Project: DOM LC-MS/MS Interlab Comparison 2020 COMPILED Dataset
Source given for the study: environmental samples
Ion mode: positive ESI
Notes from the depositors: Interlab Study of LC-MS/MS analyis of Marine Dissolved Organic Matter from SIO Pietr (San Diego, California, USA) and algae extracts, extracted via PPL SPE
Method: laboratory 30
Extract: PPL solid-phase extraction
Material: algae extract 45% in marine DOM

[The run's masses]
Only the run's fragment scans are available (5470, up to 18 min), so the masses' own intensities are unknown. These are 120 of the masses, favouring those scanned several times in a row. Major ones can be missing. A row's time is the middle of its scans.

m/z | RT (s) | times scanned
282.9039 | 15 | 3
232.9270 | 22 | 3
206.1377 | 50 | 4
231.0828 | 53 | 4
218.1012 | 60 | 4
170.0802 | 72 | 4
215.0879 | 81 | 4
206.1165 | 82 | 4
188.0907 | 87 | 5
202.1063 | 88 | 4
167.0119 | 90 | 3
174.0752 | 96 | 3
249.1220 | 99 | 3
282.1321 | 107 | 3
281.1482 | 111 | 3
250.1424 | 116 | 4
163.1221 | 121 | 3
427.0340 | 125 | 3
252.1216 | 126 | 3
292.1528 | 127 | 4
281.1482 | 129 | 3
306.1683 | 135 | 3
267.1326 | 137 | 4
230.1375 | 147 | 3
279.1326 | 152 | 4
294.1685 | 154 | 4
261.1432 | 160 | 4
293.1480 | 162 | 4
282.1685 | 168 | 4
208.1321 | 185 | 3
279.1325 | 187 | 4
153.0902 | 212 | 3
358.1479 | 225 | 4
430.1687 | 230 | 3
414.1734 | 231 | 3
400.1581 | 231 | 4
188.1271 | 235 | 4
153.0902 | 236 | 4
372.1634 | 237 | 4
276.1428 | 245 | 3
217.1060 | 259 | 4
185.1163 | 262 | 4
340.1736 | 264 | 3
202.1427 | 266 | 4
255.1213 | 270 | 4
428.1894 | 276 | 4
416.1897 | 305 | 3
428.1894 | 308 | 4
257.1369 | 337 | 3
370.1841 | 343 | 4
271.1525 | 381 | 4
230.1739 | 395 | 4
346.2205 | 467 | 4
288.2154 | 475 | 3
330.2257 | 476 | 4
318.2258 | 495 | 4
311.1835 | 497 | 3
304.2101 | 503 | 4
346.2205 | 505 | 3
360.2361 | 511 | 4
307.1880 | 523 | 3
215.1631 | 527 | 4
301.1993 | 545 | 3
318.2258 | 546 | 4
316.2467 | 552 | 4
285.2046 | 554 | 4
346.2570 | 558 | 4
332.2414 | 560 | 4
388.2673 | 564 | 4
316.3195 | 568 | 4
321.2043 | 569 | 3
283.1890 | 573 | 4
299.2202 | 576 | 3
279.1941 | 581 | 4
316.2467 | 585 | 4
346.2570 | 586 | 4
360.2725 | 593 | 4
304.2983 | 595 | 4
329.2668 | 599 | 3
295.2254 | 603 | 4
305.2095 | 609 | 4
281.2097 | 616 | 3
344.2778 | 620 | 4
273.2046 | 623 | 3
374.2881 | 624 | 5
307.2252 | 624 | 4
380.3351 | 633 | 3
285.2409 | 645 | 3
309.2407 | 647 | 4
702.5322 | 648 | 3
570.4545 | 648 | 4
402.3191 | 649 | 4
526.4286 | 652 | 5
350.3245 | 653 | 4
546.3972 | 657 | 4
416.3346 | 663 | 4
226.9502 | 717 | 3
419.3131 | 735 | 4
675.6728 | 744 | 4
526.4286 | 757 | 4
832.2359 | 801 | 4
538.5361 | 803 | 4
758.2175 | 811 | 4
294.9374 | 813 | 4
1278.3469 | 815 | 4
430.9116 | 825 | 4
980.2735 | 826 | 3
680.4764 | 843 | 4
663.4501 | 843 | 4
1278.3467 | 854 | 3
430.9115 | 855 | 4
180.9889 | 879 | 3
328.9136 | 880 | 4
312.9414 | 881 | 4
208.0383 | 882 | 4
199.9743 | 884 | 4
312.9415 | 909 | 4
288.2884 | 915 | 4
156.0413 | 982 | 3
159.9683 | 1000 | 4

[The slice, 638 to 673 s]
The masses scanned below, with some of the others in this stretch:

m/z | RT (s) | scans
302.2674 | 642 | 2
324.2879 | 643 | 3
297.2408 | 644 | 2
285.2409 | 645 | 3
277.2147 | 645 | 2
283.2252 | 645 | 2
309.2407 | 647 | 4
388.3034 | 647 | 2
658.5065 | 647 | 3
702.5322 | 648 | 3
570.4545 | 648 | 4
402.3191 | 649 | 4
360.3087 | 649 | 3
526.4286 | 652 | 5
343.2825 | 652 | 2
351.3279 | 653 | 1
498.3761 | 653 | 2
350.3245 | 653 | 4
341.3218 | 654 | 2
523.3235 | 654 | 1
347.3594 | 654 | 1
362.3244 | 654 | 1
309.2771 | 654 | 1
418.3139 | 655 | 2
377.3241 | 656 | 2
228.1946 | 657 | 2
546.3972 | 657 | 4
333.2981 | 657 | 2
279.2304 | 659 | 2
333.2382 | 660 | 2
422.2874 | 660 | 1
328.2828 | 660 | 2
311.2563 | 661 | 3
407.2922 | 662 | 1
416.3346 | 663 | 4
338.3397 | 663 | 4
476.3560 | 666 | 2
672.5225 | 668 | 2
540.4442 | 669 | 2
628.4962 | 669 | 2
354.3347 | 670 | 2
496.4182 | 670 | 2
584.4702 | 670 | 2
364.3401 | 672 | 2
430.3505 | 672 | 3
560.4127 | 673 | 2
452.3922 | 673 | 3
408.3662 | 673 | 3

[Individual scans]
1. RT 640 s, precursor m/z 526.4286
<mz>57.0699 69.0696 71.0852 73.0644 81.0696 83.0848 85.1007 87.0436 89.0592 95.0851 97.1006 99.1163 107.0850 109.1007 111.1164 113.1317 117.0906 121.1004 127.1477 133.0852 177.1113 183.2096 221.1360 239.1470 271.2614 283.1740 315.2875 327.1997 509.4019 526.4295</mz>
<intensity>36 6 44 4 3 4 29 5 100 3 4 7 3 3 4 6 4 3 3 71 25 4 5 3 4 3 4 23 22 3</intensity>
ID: Assigned product ions: 327.1997 C14H31O8+, 85.1007 C6H13+, 71.0852 C5H11+, 57.0699 C4H9+. [M+NH4]+ of C27H56O8; a weak lead is CCCCCCCCCCCCCOCCOCCOCCOCCOCCOCCOCCO or something close to it. Class: Organooxygen compounds.

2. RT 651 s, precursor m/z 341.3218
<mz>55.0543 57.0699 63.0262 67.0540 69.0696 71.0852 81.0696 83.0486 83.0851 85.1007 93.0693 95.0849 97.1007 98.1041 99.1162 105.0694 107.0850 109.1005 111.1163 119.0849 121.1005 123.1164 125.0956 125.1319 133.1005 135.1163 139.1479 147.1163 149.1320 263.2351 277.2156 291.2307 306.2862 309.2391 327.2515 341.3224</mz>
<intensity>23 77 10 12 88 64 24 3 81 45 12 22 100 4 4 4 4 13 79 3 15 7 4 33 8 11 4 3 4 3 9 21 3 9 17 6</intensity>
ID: Assigned ions: 97.1007 C7H13+, 83.0851 C6H11+, 69.0696 C5H9+. Ion formula probably C22H45S+.
Structure candidates, most likely first: 1-ethylsulfanyl-3,7,11,15-tetramethylhexadec-2-ene, CCSCC=C(C)CCCC(C)CCCC(C)CCCC(C)C as [M+H]+: 0.11 | CC(=CC[S+](C)C)CCCC(C)CCCC(C)CCCC(C)C as [M]+: 0.07 | not listed: 0.82

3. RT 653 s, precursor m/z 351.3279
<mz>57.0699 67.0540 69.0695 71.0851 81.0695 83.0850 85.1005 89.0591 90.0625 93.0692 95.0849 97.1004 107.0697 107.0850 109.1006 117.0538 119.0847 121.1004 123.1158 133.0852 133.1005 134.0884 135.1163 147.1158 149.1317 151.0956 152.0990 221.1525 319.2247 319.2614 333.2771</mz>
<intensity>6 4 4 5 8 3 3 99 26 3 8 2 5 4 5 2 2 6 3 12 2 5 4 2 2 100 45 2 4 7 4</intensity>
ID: [M+NH4]+ of C19H40O4; a weak lead is 2-[2-(2-tridecoxyethoxy)ethoxy]ethanol, CCCCCCCCCCCCCOCCOCCOCCO or something close to it. Class: Organooxygen compounds. The selected precursor is its M+1 isotope peak.

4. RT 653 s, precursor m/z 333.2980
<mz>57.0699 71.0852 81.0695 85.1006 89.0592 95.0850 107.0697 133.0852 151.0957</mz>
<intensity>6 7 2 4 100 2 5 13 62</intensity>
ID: Assigned ions: 151.0957 C6H15O4+, 71.0852 C5H11+. [M+H]+ of C19H40O4; a weak lead is 2-[2-(2-tridecoxyethoxy)ethoxy]ethanol, CCCCCCCCCCCCCOCCOCCOCCO or something close to it. Class: Organooxygen compounds.

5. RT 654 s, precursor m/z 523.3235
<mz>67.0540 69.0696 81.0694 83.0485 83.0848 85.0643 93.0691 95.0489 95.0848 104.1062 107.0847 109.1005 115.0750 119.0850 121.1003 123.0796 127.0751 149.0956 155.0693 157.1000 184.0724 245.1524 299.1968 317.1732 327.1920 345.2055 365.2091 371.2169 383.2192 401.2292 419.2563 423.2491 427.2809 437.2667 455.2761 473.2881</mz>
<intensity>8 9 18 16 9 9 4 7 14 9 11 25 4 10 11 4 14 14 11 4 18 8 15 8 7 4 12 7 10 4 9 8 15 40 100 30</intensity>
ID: Peaks explained: 473.2881 C28H41O6+, 455.2761 C28H39O5+, 437.2667 C28H37O4+. Likely formula C29H46O8 ([M+H]+, ion C29H47O8+).

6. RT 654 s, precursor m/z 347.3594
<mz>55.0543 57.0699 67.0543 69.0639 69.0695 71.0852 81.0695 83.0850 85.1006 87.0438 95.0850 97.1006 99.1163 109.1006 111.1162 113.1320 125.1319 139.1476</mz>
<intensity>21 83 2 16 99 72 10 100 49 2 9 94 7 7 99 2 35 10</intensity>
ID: Low-mass fragments fit 111.1162 C8H15+, 97.1006 C7H13+, 83.0850 C6H11+, 69.0695 C5H9+, 57.0699 C4H9+.

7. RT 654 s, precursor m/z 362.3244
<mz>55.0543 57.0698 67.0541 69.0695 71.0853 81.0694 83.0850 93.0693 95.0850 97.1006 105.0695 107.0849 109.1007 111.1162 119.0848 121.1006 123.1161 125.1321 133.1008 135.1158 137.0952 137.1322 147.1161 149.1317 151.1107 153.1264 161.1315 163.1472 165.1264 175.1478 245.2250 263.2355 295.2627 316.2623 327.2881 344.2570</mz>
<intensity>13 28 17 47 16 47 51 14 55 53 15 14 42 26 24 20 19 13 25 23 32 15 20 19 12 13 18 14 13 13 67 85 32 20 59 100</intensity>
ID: Fragments: 327.2881 C20H39O3+, 263.2355 C18H31O+, 245.2250 C18H29+, 97.1006 C7H13+, 95.0850 C7H11+, 83.0850 C6H11+. Likely formula C20H40O4 ([M+NH4]+, ion C20H44NO4+). Class: Fatty Acyls.

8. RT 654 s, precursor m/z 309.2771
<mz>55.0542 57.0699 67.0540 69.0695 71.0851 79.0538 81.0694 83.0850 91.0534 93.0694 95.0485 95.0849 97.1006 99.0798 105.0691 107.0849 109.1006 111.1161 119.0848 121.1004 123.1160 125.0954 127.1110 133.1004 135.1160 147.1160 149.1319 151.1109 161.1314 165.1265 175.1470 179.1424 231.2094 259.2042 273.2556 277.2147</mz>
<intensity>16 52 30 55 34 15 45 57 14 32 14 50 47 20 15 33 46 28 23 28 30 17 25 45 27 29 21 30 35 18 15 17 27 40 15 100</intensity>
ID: Assigned ions: 109.1006 C8H13+, 97.1006 C7H13+, 95.0849 C7H11+, 83.0850 C6H11+, 69.0695 C5H9+, 57.0699 C4H9+. The ion is C20H37O2+. Class: Fatty Acyls.

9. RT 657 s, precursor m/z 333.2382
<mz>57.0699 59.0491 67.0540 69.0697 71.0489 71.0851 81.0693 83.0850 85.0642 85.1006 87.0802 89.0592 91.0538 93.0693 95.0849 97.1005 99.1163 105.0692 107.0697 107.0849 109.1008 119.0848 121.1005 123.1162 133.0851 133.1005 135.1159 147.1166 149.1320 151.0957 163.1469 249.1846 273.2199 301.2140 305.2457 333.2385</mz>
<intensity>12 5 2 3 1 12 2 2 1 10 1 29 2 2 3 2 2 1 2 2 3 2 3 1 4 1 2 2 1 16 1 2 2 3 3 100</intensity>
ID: The ion is C19H34NaO3+. This ion alone may not settle the call.

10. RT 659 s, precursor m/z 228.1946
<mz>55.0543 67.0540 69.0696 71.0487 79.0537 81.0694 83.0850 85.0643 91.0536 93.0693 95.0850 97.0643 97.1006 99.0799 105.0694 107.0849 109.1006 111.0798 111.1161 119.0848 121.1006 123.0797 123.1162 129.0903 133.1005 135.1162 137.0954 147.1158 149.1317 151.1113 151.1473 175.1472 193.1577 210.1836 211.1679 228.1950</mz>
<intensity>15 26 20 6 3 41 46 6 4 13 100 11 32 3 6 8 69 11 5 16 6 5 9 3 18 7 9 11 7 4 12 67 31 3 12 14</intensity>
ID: Fragment formulas: 109.1006 C8H13+, 95.0850 C7H11+. The ion is C13H26NO2+. Class: Fatty Acyls.

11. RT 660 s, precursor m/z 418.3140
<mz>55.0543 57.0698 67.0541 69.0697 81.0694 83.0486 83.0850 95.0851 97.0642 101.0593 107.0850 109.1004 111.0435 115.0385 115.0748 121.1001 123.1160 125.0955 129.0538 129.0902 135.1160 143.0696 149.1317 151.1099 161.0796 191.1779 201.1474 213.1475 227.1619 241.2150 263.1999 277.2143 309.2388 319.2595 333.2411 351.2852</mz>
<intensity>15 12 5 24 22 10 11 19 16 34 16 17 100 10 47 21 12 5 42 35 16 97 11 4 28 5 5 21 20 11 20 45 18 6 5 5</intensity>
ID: Assigned ions: 143.0696 C7H11O3+, 129.0902 C7H13O2+, 129.0538 C6H9O3+, 115.0748 C6H11O2+, 111.0435 C6H7O2+, 101.0593 C5H9O2+. Likely formula C22H40O6 ([M+NH4]+, ion C22H44NO6+). Class: Fatty Acyls.

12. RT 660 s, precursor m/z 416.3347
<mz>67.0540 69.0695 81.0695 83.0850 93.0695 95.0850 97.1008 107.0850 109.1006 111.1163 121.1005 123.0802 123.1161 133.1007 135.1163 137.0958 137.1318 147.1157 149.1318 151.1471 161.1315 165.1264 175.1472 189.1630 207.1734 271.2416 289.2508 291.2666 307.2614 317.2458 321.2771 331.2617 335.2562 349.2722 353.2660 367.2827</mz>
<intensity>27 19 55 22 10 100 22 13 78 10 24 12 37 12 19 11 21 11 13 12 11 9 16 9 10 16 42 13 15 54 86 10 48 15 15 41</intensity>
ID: Peaks explained: 321.2771 C21H37O2+, 109.1006 C8H13+, 95.0850 C7H11+. Likely formula C23H42O5 ([M+NH4]+, ion C23H46NO5+).

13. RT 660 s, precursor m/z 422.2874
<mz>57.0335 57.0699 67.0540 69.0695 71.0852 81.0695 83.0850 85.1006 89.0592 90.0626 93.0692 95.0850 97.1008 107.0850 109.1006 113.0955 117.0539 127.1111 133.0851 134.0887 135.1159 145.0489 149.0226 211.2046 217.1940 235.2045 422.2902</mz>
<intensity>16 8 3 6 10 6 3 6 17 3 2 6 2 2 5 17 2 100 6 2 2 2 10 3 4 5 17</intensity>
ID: Assigned product ions: 149.0226 C8H5O3+, 127.1111 C8H15O+, 113.0955 C7H13O+, 71.0852 C5H11+, 57.0699 C4H9+, 57.0335 C3H5O+. Ion formula probably C24H40NO5+.

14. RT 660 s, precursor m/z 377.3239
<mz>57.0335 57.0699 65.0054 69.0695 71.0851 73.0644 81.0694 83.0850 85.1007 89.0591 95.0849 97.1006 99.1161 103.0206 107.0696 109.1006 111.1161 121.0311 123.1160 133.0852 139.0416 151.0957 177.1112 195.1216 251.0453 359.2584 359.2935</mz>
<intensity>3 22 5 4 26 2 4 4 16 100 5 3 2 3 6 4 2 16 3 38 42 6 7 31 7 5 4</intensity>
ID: Peaks explained: 195.1216 C8H19O5+, 71.0851 C5H11+. Likely formula C21H44O5 ([M+H]+, ion C21H45O5+). Class: Organooxygen compounds.
Structure candidates for C21H44O5 [M+H]+, most likely first: 2-[2-[2-(2-tridecoxyethoxy)ethoxy]ethoxy]ethanol, CCCCCCCCCCCCCOCCOCCOCCOCCO: 0.36 | not listed: 0.64

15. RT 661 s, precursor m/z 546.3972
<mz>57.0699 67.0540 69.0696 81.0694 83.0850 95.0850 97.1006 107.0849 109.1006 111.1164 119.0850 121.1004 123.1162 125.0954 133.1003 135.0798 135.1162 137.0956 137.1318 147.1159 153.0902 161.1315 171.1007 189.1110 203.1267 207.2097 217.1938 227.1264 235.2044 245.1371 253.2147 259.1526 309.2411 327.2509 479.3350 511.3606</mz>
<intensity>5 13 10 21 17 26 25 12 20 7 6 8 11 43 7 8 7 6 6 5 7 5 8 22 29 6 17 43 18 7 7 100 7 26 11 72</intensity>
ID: Fragment formulas: 511.3606 C29H51O7+, 259.1526 C13H23O5+, 125.0954 C8H13O+. Likely formula C29H52O8 ([M+NH4]+, ion C29H56NO8+).

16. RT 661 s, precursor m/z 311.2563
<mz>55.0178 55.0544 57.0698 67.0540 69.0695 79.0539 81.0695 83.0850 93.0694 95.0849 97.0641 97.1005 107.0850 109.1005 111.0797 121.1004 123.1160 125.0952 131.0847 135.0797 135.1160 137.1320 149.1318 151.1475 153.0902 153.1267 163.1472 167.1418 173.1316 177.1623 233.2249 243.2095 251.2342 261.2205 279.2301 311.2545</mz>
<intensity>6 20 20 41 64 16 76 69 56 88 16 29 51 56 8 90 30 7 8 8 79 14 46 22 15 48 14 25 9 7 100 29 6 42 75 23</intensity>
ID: Peaks explained: 233.2249 C17H29+, 135.1160 C10H15+, 121.1004 C9H13+, 95.0849 C7H11+. The ion is C19H35O3+.

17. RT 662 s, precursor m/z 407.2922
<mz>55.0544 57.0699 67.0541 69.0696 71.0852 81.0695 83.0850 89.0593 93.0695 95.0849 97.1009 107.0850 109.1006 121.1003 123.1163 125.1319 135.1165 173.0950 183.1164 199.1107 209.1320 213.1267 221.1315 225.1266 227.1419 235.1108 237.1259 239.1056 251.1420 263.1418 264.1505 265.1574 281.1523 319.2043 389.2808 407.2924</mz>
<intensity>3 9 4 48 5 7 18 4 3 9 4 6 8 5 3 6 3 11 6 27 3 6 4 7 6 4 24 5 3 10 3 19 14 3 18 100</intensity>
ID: Fragments: 237.1259 C17H17O+, 199.1107 C14H15O+, 69.0696 C5H9+. The ion is C28H39O2+.

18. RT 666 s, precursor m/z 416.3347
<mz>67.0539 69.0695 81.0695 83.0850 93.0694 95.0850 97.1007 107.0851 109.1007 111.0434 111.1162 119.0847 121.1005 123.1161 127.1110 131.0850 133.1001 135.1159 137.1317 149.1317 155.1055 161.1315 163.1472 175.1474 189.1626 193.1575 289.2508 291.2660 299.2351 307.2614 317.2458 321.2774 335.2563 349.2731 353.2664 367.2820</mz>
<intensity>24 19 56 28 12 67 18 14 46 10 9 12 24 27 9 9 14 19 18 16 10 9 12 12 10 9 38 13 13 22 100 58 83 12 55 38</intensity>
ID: Fragments: 335.2563 C21H35O3+, 317.2458 C21H33O2+, 95.0850 C7H11+. The ion is C23H46NO5+.

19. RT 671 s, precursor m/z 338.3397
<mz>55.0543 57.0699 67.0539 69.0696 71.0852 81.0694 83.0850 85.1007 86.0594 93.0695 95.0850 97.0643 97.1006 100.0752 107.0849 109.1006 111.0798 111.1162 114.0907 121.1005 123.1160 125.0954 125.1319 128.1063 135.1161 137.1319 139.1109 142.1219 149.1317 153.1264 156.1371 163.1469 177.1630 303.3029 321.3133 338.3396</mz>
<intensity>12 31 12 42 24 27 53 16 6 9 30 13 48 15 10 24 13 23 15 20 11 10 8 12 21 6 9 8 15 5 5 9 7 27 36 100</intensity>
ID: Assigned product ions: 97.1006 C7H13+, 83.0850 C6H11+. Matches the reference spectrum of FA 22:1 amide: C22H43NO, ion [M+H]+. The chain is known only by its carbons and double bonds. (fatty acid amide)

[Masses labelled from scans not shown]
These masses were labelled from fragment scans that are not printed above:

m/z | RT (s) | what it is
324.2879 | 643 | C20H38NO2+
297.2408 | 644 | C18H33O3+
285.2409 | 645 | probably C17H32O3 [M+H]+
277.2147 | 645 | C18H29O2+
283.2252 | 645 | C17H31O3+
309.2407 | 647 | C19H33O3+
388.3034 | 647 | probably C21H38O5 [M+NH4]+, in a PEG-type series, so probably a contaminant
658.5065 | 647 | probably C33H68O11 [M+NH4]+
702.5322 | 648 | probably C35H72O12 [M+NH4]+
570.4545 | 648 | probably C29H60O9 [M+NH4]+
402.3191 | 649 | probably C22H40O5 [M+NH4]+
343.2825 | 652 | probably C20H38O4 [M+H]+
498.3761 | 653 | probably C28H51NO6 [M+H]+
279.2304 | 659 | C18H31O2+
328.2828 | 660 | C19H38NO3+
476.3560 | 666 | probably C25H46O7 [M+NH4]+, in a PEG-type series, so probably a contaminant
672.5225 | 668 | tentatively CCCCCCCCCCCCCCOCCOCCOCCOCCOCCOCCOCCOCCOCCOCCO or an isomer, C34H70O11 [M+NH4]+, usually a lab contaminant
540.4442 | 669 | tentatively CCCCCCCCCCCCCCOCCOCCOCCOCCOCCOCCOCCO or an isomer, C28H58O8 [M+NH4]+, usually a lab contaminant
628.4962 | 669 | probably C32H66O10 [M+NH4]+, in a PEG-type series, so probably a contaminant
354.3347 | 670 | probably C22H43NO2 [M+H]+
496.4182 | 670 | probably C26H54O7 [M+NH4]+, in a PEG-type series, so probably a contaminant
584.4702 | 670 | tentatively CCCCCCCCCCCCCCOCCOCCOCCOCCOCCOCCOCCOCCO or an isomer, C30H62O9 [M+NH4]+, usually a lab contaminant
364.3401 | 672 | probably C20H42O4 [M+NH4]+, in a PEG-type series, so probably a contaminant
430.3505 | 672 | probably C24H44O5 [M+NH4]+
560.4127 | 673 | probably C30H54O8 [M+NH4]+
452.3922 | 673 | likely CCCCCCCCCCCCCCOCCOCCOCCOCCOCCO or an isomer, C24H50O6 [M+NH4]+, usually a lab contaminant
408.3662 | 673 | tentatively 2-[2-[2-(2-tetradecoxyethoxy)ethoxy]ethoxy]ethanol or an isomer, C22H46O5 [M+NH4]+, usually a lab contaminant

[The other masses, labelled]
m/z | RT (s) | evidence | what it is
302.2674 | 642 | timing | probably [M+NH4]+ of the molecule that gives 285.2409 (C17H32O3)
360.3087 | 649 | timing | probably [M+NH4]+ of the molecule that gives 343.2825 (C20H38O4)
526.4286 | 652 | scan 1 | tentatively CCCCCCCCCCCCCOCCOCCOCCOCCOCCOCCOCCO or an isomer, C27H56O8 [M+NH4]+, usually a lab contaminant
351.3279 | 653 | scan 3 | perhaps an isotope peak of C19H44NO4+
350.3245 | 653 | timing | probably [M+NH4]+ of the molecule that gives 333.2981 (tentatively 2-[2-(2-tridecoxyethoxy)ethoxy]ethanol or an isomer), usually a lab contaminant
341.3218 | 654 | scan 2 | tentatively C22H45S+
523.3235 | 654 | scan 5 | probably C29H46O8 [M+H]+
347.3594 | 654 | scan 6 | unassigned
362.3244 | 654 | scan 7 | probably C20H40O4 [M+NH4]+
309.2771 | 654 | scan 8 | C20H37O2+
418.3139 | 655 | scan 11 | probably C22H40O6 [M+NH4]+
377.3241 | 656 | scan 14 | probably C21H44O5 [M+H]+
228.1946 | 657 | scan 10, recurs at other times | C13H26NO2+ (perhaps background, or a peak's tail)
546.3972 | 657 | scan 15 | probably C29H52O8 [M+NH4]+
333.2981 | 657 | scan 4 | tentatively 2-[2-(2-tridecoxyethoxy)ethoxy]ethanol or an isomer, C19H40O4 [M+H]+, usually a lab contaminant
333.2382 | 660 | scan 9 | probably C19H34NaO3+
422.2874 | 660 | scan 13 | tentatively C24H40NO5+
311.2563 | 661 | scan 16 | C19H35O3+
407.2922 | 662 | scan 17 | C28H39O2+
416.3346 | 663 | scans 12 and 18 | probably C23H42O5 [M+NH4]+
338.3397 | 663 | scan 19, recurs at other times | putatively FA 22:1 amide, C22H43NO [M+H]+, usually a lab contaminant (perhaps background, or a peak's tail)

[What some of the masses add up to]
- At 645 s, 2 masses probably come from one molecule, C17H32O3: 285.2409 [M+H]+ and 302.2674 [M+NH4]+.
- At 652 s, 2 masses probably come from one molecule, C20H38O4: 343.2825 [M+H]+ and 360.3087 [M+NH4]+.
- At 657 s, 2 masses probably come from one molecule, tentatively 2-[2-(2-tridecoxyethoxy)ethoxy]ethanol or an isomer (C19H40O4), usually a lab contaminant: 333.2981 [M+H]+ and 350.3245 [M+NH4]+.